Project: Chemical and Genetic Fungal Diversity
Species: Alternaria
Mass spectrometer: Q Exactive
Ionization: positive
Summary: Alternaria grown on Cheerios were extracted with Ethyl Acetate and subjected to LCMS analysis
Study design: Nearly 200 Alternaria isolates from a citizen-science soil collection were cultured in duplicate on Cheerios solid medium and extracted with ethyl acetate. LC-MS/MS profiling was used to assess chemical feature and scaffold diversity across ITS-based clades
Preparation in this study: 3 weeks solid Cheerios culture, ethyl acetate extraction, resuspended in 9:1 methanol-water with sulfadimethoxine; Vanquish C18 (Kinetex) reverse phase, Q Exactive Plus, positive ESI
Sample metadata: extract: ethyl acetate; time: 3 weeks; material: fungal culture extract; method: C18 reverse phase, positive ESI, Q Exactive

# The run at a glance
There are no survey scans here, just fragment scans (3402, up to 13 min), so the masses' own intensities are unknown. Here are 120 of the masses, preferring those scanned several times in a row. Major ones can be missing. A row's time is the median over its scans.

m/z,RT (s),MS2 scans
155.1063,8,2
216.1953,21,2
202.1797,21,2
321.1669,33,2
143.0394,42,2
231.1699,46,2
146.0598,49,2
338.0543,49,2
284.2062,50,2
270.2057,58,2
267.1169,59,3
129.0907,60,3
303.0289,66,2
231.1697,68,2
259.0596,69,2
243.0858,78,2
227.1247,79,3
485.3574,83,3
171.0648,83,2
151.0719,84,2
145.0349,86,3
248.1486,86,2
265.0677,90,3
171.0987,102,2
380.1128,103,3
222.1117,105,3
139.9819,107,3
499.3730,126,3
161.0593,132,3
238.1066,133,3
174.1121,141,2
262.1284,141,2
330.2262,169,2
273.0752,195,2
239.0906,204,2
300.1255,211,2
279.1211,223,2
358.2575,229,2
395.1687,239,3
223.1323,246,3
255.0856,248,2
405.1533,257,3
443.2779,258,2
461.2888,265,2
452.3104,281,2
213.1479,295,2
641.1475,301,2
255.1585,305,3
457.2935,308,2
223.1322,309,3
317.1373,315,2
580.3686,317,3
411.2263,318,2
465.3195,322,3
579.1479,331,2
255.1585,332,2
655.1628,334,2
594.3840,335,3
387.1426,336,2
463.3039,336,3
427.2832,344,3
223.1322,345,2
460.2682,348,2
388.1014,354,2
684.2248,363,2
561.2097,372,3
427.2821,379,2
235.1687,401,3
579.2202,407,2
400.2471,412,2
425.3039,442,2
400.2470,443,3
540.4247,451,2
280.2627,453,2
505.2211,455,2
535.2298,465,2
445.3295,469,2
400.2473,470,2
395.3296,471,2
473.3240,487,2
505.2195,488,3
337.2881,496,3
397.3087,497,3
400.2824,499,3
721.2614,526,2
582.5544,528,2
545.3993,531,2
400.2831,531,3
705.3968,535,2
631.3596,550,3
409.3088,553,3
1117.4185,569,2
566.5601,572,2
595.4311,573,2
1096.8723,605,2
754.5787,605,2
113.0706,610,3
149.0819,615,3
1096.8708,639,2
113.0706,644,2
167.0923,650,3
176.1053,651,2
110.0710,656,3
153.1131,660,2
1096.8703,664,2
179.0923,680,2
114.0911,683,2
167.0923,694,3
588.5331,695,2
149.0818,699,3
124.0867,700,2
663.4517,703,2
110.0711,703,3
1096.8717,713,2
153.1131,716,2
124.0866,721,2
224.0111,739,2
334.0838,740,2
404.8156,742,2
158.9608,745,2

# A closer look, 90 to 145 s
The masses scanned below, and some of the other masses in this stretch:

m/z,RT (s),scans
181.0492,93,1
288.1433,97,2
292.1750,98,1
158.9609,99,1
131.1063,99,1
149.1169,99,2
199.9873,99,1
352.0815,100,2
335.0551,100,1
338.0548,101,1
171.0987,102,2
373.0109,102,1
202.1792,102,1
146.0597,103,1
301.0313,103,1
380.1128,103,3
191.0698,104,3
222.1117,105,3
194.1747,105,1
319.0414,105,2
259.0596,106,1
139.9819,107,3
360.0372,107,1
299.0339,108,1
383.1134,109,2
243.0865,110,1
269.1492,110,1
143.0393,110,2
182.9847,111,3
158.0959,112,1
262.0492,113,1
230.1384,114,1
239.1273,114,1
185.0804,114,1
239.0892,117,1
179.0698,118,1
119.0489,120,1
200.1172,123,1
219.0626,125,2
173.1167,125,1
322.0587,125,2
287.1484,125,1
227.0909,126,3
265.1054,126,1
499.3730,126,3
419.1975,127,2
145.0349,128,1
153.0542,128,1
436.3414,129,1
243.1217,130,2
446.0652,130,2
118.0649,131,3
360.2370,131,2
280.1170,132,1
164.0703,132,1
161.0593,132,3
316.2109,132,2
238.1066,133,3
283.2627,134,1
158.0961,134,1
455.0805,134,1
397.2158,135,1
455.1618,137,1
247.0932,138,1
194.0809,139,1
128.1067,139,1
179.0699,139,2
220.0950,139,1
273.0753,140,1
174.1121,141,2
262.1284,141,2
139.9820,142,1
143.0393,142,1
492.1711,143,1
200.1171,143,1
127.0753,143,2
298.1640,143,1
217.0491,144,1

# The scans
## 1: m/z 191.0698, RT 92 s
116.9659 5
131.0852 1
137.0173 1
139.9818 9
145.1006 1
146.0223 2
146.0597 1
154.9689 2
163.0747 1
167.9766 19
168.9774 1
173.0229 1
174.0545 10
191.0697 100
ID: Best ion formula, uncertain: C11H11O3+. A better scan would help confirm this.

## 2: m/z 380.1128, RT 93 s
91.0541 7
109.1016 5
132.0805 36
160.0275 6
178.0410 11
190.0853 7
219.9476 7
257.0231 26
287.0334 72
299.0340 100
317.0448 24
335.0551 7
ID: Ranked ion formulas (unconfirmed): C21H18NO6+, score 0.19; C16H23NNaO6S+, score 0.14. Small ions: 132.0805 C9H10N+, 91.0541 C7H7+.

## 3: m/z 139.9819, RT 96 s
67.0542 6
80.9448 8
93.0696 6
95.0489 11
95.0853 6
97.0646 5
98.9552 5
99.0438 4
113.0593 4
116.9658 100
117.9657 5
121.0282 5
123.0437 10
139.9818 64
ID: Unassigned.

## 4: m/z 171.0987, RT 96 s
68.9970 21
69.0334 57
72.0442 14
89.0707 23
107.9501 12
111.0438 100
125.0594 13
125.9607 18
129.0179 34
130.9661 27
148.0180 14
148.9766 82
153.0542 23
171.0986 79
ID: Small ions: 125.0594 C7H9O2+, 111.0438 C6H7O2+.

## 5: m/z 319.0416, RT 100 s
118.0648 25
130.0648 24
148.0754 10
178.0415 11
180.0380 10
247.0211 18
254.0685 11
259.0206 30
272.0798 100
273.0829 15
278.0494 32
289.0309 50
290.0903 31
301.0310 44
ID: Best ion formula, uncertain: C13H12NaO8+. A better scan would help confirm this. Some main peaks are unassigned, so the spectrum may be mixed.

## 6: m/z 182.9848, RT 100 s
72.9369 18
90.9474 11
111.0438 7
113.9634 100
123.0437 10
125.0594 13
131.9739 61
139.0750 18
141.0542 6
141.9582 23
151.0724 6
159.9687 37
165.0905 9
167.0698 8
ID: Reads as iron adduct ion (FeC5H7N2O2+). A better scan would help confirm this. Confidence 0.92.

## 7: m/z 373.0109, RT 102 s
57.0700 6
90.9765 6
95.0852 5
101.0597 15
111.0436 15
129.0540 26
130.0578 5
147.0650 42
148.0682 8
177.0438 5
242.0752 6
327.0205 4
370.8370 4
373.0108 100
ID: Small ions: 147.0650 C6H11O4+, 129.0540 C6H9O3+, 111.0436 C6H7O2+, 101.0597 C5H9O2+, 95.0852 C7H11+, 57.0700 C4H9+.

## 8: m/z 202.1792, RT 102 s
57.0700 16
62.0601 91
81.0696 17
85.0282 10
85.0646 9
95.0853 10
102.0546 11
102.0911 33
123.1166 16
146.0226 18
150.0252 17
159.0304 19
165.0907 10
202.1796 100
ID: C11H24NO2+; most likely C11H23NO2 as [M+H]+. No structure assigned. A better scan would help confirm this. Confidence 0.78.
Ranked candidates for C11H23NO2 [M+H]+:
- 4-Hydroxy-1-(2-hydroxyethyl)-2,2,6,6-tetramethylpiperidine, CC1(C)CC(O)CC(C)(C)N1CCO (32%)
- N-(2-hydroxyethyl)nonanamide, CCCCCCCCC(=O)NCCO (9%)
- N-(2-hydroxyethyl)-7-methyloctanamide, CC(C)CCCCCC(=O)NCCO (3%)
- none of these (56%)
Assigned peaks:
- 202.1796 = precursor
- 123.1166 = C9H15+
- 102.0911 = C5H12NO+
- 102.0546 = C4H8NO2+
- 95.0853 = C7H11+
- 85.0646 = C5H9O+
- 85.0282 = C4H5O2+
- 81.0696 = C6H9+
- 62.0601 = C2H8NO+
- 57.0700 = C4H9+

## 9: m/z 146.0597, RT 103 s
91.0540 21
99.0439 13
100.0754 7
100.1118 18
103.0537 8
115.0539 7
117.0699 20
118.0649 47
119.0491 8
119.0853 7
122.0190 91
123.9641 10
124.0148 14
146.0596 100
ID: Best ion formula, uncertain: C9H8NO+.

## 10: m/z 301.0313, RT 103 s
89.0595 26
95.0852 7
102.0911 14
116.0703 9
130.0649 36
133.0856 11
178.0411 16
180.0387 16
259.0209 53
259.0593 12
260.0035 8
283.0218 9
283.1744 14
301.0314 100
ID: C13H10NaO7+; most likely C13H10O7 as [M+Na]+. No structure assigned.

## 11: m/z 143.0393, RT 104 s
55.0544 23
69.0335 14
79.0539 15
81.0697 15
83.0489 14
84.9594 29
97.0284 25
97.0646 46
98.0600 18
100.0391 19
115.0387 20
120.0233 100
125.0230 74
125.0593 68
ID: Small ions: 98.0600 C5H8NO+, 97.0646 C6H9O+, 83.0489 C5H7O+, 81.0697 C6H9+, 79.0539 C6H7+, 69.0335 C4H5O+.

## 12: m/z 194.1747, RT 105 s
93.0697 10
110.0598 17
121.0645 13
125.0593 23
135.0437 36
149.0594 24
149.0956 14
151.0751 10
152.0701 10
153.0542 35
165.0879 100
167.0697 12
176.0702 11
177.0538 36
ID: Unknown.

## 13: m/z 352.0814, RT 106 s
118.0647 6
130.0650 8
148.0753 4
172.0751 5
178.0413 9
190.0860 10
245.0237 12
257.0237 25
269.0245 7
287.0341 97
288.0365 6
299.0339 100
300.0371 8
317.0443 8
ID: [M+NH4]+ of C13H16Cl2N2O4; best candidate, uncertain: CC(=O)Nc1ccc(C(O)C(CO)NC(=O)C(Cl)Cl)cc1. Confidence 0.67. Class: Benzene and substituted derivatives.
Ranked candidates for C13H16Cl2N2O4 [M+NH4]+:
- CC(=O)Nc1ccc(C(O)C(CO)NC(=O)C(Cl)Cl)cc1 (67%)
- CC(=O)Nc1cccc(C(O)C(CO)NC(=O)C(Cl)Cl)c1 (in silico) (3%)
- none of these (30%)
Assigned peaks:
- 317.0443 = C13H15Cl2N2O3+ (H2O + NH3 lost)
- 299.0339 = C13H13Cl2N2O2+ (2 H2O + NH3 lost)
- 287.0341 = C12H13Cl2N2O2+
- 269.0245 = C12H11Cl2N2O+
- 257.0237 = C11H11Cl2N2O+
- 245.0237 = C10H11Cl2N2O+
- 190.0860 = C11H12NO2+
- 178.0413 = C10H9ClN+
- 172.0751 = C11H10NO+
- 148.0753 = C9H10NO+
- 130.0650 = C9H8N+
- 118.0647 = C8H8N+

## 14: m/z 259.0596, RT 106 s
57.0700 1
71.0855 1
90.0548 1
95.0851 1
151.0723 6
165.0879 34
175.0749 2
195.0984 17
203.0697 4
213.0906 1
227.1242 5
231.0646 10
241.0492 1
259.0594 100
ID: Ion formula C14H11O5+; adduct and structure open. A better scan would help confirm this.

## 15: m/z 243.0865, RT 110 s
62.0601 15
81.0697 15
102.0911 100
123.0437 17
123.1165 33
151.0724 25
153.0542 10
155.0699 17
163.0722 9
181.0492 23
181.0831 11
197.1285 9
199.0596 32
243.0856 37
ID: Best ion formula, uncertain: C11H15O6+. A better scan would help confirm this.

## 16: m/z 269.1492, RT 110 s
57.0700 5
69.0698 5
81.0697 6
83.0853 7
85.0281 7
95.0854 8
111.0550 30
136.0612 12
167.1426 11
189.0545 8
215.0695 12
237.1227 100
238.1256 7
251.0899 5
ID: Ranked ion formulas (unconfirmed): C13H21N2O4+, score 0.11. Losses from the precursor: CH4O to 237.1227. Small ions: 167.1426 C11H19O+, 136.0612 C5H6N5+, 111.0550 C5H7N2O+, 95.0854 C7H11+, 85.0281 C4H5O2+, 83.0853 C6H11+, 81.0697 C6H9+, 69.0698 C5H9+, 57.0700 C4H9+.

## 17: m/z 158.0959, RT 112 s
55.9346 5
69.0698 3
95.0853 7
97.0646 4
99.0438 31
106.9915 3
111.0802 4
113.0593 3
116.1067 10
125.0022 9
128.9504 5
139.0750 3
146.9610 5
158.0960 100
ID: Ion formula C11H12N+; adduct and structure open. May be an in-source fragment.

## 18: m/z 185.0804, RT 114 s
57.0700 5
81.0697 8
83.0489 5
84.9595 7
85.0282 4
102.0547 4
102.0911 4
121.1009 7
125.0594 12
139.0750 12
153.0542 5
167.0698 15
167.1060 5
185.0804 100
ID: Ion formula C9H13O4+; adduct and structure open. Confidence 0.99.
Assigned peaks:
- 185.0804 = precursor
- 167.0698 = C9H11O3+ (H2O lost)
- 153.0542 = C8H9O3+ (CH4O lost)
- 139.0750 = C8H11O2+ (CH2O2 lost)
- 125.0594 = C7H9O2+ (C2H4O2 lost)
- 85.0282 = C4H5O2+
- 83.0489 = C5H7O+
- 81.0697 = C6H9+
- 57.0700 = C4H9+

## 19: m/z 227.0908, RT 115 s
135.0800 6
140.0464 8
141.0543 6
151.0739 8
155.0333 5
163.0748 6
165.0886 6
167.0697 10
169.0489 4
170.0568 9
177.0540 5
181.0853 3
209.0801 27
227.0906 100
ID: C11H15O5+; most likely C11H14O5 as [M+H]+. No structure assigned. Confidence 0.98.
Assigned peaks:
- 227.0906 = precursor
- 209.0801 = C11H13O4+ (H2O lost)
- 181.0853 = C10H13O3+ (CH2O2 lost)
- 177.0540 = C10H9O3+
- 170.0568 = C8H10O4+•
- 169.0489 = C8H9O4+ (C3H6O lost)
- 167.0697 = C9H11O3+ (C2H4O2 lost)
- 163.0748 = C10H11O2+ (CH2O2 + H2O lost)
- 155.0333 = C7H7O4+ (C4H8O lost)
- 141.0543 = C7H9O3+ (C4H6O2 lost)
- 140.0464 = C7H8O3+•
- 135.0800 = C9H11O+ (C2H4O4 lost)

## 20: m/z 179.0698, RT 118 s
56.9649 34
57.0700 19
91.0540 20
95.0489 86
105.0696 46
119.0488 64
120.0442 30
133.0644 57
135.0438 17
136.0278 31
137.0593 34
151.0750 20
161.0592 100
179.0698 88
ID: Ion formula C10H11O3+; adduct and structure open. Confidence 1.00.
Assigned peaks:
- 179.0698 = precursor
- 161.0592 = C10H9O2+ (H2O lost)
- 151.0750 = C9H11O2+ (CO lost)
- 137.0593 = C8H9O2+ (C2H2O lost)
- 135.0438 = C8H7O2+ (C2H4O lost)
- 133.0644 = C9H9O+ (CH2O2 lost)
- 119.0488 = C8H7O+ (C2H4O2 lost)
- 105.0696 = C8H9+ (C2H2O3 lost)
- 95.0489 = C6H7O+ (C4H4O2 lost)
- 91.0540 = C7H7+ (C3H4O3 lost)

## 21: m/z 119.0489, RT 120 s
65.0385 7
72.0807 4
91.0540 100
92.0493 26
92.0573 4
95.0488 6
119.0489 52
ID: Ion formula C8H7O+; adduct and structure open. Confidence 0.99.
Assigned peaks:
- 119.0489 = precursor
- 91.0540 = C7H7+ (CO lost)
- 65.0385 = C5H5+ (C3H2O lost)

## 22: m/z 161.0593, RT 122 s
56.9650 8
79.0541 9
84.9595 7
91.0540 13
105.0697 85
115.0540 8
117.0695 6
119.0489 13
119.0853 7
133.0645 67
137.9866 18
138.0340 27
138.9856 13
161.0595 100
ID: Ion formula C10H9O2+; adduct and structure open. Confidence 0.98.
Assigned peaks:
- 161.0595 = precursor
- 133.0645 = C9H9O+ (CO lost)
- 119.0489 = C8H7O+ (C2H2O lost)
- 117.0695 = C9H9+ (CO2 lost)
- 115.0540 = C9H7+ (CH2O2 lost)
- 105.0697 = C8H9+ (C2O2 lost)
- 91.0540 = C7H7+ (C3H2O2 lost)
- 79.0541 = C6H7+ (C4H2O2 lost)

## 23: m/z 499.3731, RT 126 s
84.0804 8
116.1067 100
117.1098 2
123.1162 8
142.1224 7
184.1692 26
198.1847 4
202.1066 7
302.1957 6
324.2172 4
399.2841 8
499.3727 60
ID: C27H51N2O6+; most likely C27H50N2O6 as [M+H]+. No structure assigned. Confidence 0.93.
Assigned peaks:
- 499.3727 = precursor
- 399.2841 = C21H39N2O5+
- 302.1957 = C15H28NO5+
- 202.1066 = C9H16NO4+
- 198.1847 = C12H24NO+
- 184.1692 = C11H22NO+
- 142.1224 = C8H16NO+
- 123.1162 = C9H15+
- 116.1067 = C6H14NO+
- 84.0804 = C5H10N+

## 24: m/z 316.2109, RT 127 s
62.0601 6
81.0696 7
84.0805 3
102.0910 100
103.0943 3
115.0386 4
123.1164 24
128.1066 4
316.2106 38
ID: C16H30NO5+; most likely C16H29NO5 as [M+H]+. No structure assigned. Confidence 0.92. Class: Fatty Acyls.
Ranked candidates for C16H29NO5 [M+H]+:
- COC(=O)CCC(=O)OCCN1C(C)(C)CC(O)CC1(C)C (11%)
- CC1(C)CC(OC(=O)CCCC(=O)O)CC(C)(C)N1CCO (in silico) (3%)
- COC(=O)CCC(=O)OC1CC(C)(C)N(CCO)C(C)(C)C1 (in silico) (3%)
- none of these (83%)
Assigned peaks:
- 316.2106 = precursor
- 128.1066 = C7H14NO+
- 123.1164 = C9H15+
- 115.0386 = C5H7O3+
- 102.0910 = C5H12NO+
- 81.0696 = C6H9+
- 62.0601 = C2H8NO+

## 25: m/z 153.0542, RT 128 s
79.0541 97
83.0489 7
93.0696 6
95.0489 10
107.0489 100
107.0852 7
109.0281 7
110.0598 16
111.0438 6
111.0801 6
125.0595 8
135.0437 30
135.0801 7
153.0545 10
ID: Ion formula C8H9O3+; adduct and structure open. Confidence 1.00.
Assigned peaks:
- 153.0545 = precursor
- 135.0437 = C8H7O2+ (H2O lost)
- 125.0595 = C7H9O2+ (CO lost)
- 111.0438 = C6H7O2+ (C2H2O lost)
- 109.0281 = C6H5O2+ (C2H4O lost)
- 107.0489 = C7H7O+ (CH2O2 lost)
- 95.0489 = C6H7O+ (C2H2O2 lost)
- 83.0489 = C5H7O+ (C3H2O2 lost)
- 79.0541 = C6H7+ (C2H2O3 lost)

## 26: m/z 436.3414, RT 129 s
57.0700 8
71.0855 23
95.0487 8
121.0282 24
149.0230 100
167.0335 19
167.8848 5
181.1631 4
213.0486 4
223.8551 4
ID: C26H46NO4+; most likely C26H42O4 as [M+NH4]+. No structure assigned. Confidence 0.90. Class: Benzene and substituted derivatives.
Ranked candidates for C26H42O4 [M+NH4]+:
- Dinonyl phthalate, CCCCCCCCCOC(=O)c1ccccc1C(=O)OCCCCCCCCC (11%)
- Octyl decyl phthalate, CCCCCCCCCCOC(=O)c1ccccc1C(=O)OCCCCCCCC (5%)
- 1-O-heptyl 2-O-undecyl benzene-1,2-dicarboxylate, CCCCCCCCCCCOC(=O)c1ccccc1C(=O)OCCCCCCC (4%)
- bis(2-ethylheptyl) benzene-1,2-dicarboxylate, CCCCCC(CC)COC(=O)c1ccccc1C(=O)OCC(CC)CCCCC (3%)
- none of these (77%)
Assigned peaks:
- 167.0335 = C8H7O4+
- 149.0230 = C8H5O3+
- 121.0282 = C7H5O2+
- 95.0487 = C6H7O+
- 71.0855 = C5H11+
- 57.0700 = C4H9+

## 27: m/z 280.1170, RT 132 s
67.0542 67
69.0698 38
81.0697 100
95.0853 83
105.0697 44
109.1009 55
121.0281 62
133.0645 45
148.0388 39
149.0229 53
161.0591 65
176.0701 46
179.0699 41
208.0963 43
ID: C14H18NO5+; most likely C14H17NO5 as [M+H]+. No structure assigned. Confidence 0.75.
Ranked candidates for C14H17NO5 [M+H]+:
- C=C1C(O)C2(C(=O)N1OC)C(=CCC)C=CC(=O)C2O (43%)
- CCC=C1C=CC(=O)C(O)C12C(=O)N(OC)C1(C)OC21 (7%)
- none of these (50%)
Assigned peaks:
- 208.0963 = C11H14NO3+ (C3H4O2 lost)
- 179.0699 = C10H11O3+
- 176.0701 = C10H10NO2+
- 161.0591 = C10H9O2+
- 149.0229 = C8H5O3+
- 148.0388 = C8H6NO2+
- 133.0645 = C9H9O+
- 121.0281 = C7H5O2+
- 109.1009 = C8H13+
- 105.0697 = C8H9+
- 95.0853 = C7H11+
- 81.0697 = C6H9+
- 69.0698 = C5H9+
- 67.0542 = C5H7+

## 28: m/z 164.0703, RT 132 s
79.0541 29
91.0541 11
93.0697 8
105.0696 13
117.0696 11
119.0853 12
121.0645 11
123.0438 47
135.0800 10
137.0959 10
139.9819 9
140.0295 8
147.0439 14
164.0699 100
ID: Best ion formula, uncertain: C9H10NO2+. Confidence 0.78.
Assigned peaks:
- 164.0699 = precursor
- 147.0439 = C9H7O2+ (NH3 lost)
- 123.0438 = C7H7O2+ (C2H3N lost)
- 121.0645 = C8H9O+ (HNCO lost)
- 105.0696 = C8H9+ (CHNO2 lost)
- 93.0697 = C7H9+ (C2HNO2 lost)
- 91.0541 = C7H7+ (C2H3NO2 lost)
- 79.0541 = C6H7+ (C3H3NO2 lost)

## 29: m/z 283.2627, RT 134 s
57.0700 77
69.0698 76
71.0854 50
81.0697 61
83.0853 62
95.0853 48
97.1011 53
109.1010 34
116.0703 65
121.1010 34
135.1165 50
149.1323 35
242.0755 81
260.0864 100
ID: Ion formula C18H35O2+; adduct and structure open. Confidence 1.00. Class: Fatty Acyls.
Assigned peaks:
- 149.1323 = C11H17+
- 135.1165 = C10H15+
- 121.1010 = C9H13+
- 109.1010 = C8H13+
- 97.1011 = C7H13+
- 95.0853 = C7H11+
- 83.0853 = C6H11+
- 81.0697 = C6H9+
- 71.0854 = C5H11+
- 69.0698 = C5H9+
- 57.0700 = C4H9+

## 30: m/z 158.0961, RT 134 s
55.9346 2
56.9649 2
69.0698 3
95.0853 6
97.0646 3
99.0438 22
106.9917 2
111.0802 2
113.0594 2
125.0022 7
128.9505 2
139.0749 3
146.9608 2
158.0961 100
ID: Best ion formula, uncertain: C11H12N+. May be an in-source fragment.

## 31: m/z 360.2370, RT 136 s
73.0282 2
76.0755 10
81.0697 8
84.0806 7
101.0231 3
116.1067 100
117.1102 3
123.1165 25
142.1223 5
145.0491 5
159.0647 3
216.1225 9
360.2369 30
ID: C18H34NO6+; most likely C18H33NO6 as [M+H]+. No structure assigned. Confidence 0.95.
Assigned peaks:
- 360.2369 = precursor
- 216.1225 = C10H18NO4+
- 145.0491 = C6H9O4+
- 142.1223 = C8H16NO+
- 123.1165 = C9H15+
- 116.1067 = C6H14NO+
- 84.0806 = C5H10N+
- 81.0697 = C6H9+
- 76.0755 = C3H10NO+

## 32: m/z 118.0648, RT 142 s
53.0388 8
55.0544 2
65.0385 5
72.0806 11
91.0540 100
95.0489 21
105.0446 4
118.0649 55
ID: Ion formula C8H8N+; adduct and structure open. Confidence 1.00.
Assigned peaks:
- 118.0649 = precursor
- 91.0540 = C7H7+ (HCN lost)
- 65.0385 = C5H5+ (C3H3N lost)
- 53.0388 = C4H5+ (C4H3N lost)

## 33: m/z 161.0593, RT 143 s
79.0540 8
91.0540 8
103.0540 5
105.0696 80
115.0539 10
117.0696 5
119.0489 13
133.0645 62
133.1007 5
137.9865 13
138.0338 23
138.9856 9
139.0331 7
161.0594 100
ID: Ion formula C10H9O2+; adduct and structure open. Confidence 1.00.
Assigned peaks:
- 161.0594 = precursor
- 133.0645 = C9H9O+ (CO lost)
- 119.0489 = C8H7O+ (C2H2O lost)
- 117.0696 = C9H9+ (CO2 lost)
- 115.0539 = C9H7+ (CH2O2 lost)
- 105.0696 = C8H9+ (C2O2 lost)
- 103.0540 = C8H7+ (C2H2O2 lost)
- 91.0540 = C7H7+ (C3H2O2 lost)
- 79.0540 = C6H7+ (C4H2O2 lost)

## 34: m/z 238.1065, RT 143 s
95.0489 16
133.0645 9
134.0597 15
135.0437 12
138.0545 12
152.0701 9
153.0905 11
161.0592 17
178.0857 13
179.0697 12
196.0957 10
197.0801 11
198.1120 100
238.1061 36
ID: Ion formula C12H16NO4+; adduct and structure open. Confidence 0.98.
Assigned peaks:
- 238.1061 = precursor
- 197.0801 = C10H13O4+ (C2H3N lost)
- 196.0957 = C10H14NO3+ (C2H2O lost)
- 179.0697 = C10H11O3+ (C2H5NO lost)
- 178.0857 = C10H12NO2+ (C2H4O2 lost)
- 161.0592 = C10H9O2+ (C2H7NO2 lost)
- 153.0905 = C9H13O2+ (C3H3NO2 lost)
- 152.0701 = C8H10NO2+ (C4H6O2 lost)
- 138.0545 = C7H8NO2+
- 135.0437 = C8H7O2+
- 134.0597 = C8H8NO+
- 133.0645 = C9H9O+
- 95.0489 = C6H7O+

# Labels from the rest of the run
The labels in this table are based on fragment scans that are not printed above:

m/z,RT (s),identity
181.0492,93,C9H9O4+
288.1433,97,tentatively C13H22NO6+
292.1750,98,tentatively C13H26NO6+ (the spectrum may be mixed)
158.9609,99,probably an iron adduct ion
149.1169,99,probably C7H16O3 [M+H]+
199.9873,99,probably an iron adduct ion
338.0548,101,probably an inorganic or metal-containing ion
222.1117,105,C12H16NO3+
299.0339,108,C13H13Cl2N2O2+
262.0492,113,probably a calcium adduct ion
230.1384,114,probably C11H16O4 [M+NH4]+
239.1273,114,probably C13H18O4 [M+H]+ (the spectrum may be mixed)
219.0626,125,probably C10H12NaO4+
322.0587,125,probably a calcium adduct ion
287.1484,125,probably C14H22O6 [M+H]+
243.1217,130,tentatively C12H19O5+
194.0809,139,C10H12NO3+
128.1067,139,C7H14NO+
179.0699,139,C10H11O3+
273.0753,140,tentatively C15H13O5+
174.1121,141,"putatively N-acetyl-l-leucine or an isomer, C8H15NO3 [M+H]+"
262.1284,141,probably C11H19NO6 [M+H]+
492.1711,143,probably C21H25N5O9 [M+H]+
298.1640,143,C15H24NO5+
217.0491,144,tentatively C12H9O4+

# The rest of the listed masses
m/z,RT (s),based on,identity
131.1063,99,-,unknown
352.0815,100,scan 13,"tentatively CC(=O)Nc1ccc(C(O)C(CO)NC(=O)C(Cl)Cl)cc1, C13H16Cl2N2O4 [M+NH4]+"
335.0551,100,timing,probably [M+H]+ of the molecule that gives 352.0815 (tentatively CC(=O)Nc1ccc(C(O)C(CO)NC(=O)C(Cl)Cl)cc1)
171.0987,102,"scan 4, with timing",probably [M+Na]+ of the molecule that gives 149.1169 (C7H16O3)
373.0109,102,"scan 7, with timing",probably [M+K]+ of the molecule that gives 352.0815 (tentatively CC(=O)Nc1ccc(C(O)C(CO)NC(=O)C(Cl)Cl)cc1)
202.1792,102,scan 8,probably C11H23NO2 [M+H]+
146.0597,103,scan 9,tentatively C9H8NO+
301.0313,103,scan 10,probably C13H10O7 [M+Na]+
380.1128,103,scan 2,unknown
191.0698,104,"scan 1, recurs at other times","tentatively C11H11O3+ (perhaps background, or a peak's tail)"
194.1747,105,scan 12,unknown
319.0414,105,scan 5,tentatively C13H12NaO8+ (the spectrum may be mixed)
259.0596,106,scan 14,probably C14H11O5+
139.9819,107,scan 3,unknown
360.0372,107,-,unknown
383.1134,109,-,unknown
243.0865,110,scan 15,tentatively C11H15O6+
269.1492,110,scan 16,unknown
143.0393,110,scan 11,unknown
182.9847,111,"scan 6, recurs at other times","probably an iron adduct ion (perhaps background, or a peak's tail)"
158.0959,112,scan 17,probably C11H12N+
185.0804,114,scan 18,C9H13O4+
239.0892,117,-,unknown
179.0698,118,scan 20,C10H11O3+
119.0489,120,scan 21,C8H7O+
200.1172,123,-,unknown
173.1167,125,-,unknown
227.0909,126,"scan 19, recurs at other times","probably C11H14O5 [M+H]+ (perhaps background, or a peak's tail)"
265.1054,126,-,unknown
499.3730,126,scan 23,probably C27H50N2O6 [M+H]+
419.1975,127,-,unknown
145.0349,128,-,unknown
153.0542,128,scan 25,C8H9O3+
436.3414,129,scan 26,probably C26H42O4 [M+NH4]+
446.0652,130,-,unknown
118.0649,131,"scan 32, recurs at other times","C8H8N+ (perhaps background, or a peak's tail)"
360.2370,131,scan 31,probably C18H33NO6 [M+H]+
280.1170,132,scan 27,probably C14H17NO5 [M+H]+
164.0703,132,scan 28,tentatively C9H10NO2+
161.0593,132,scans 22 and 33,C10H9O2+
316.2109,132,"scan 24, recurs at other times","probably C16H29NO5 [M+H]+ (perhaps background, or a peak's tail)"
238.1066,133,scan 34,C12H16NO4+
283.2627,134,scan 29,C18H35O2+
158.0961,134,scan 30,tentatively C11H12N+
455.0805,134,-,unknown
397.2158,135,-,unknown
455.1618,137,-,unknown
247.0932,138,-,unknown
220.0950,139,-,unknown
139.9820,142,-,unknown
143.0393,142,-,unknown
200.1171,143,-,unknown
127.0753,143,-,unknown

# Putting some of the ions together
- At 99 s, 2 masses probably come from one molecule, C7H16O3: 149.1169 [M+H]+ and 171.0987 [M+Na]+.
- At 100 s, 3 masses probably come from one molecule, tentatively CC(=O)Nc1ccc(C(O)C(CO)NC(=O)C(Cl)Cl)cc1 (C13H16Cl2N2O4): 352.0815 [M+NH4]+, 335.0551 [M+H]+ and 373.0109 [M+K]+.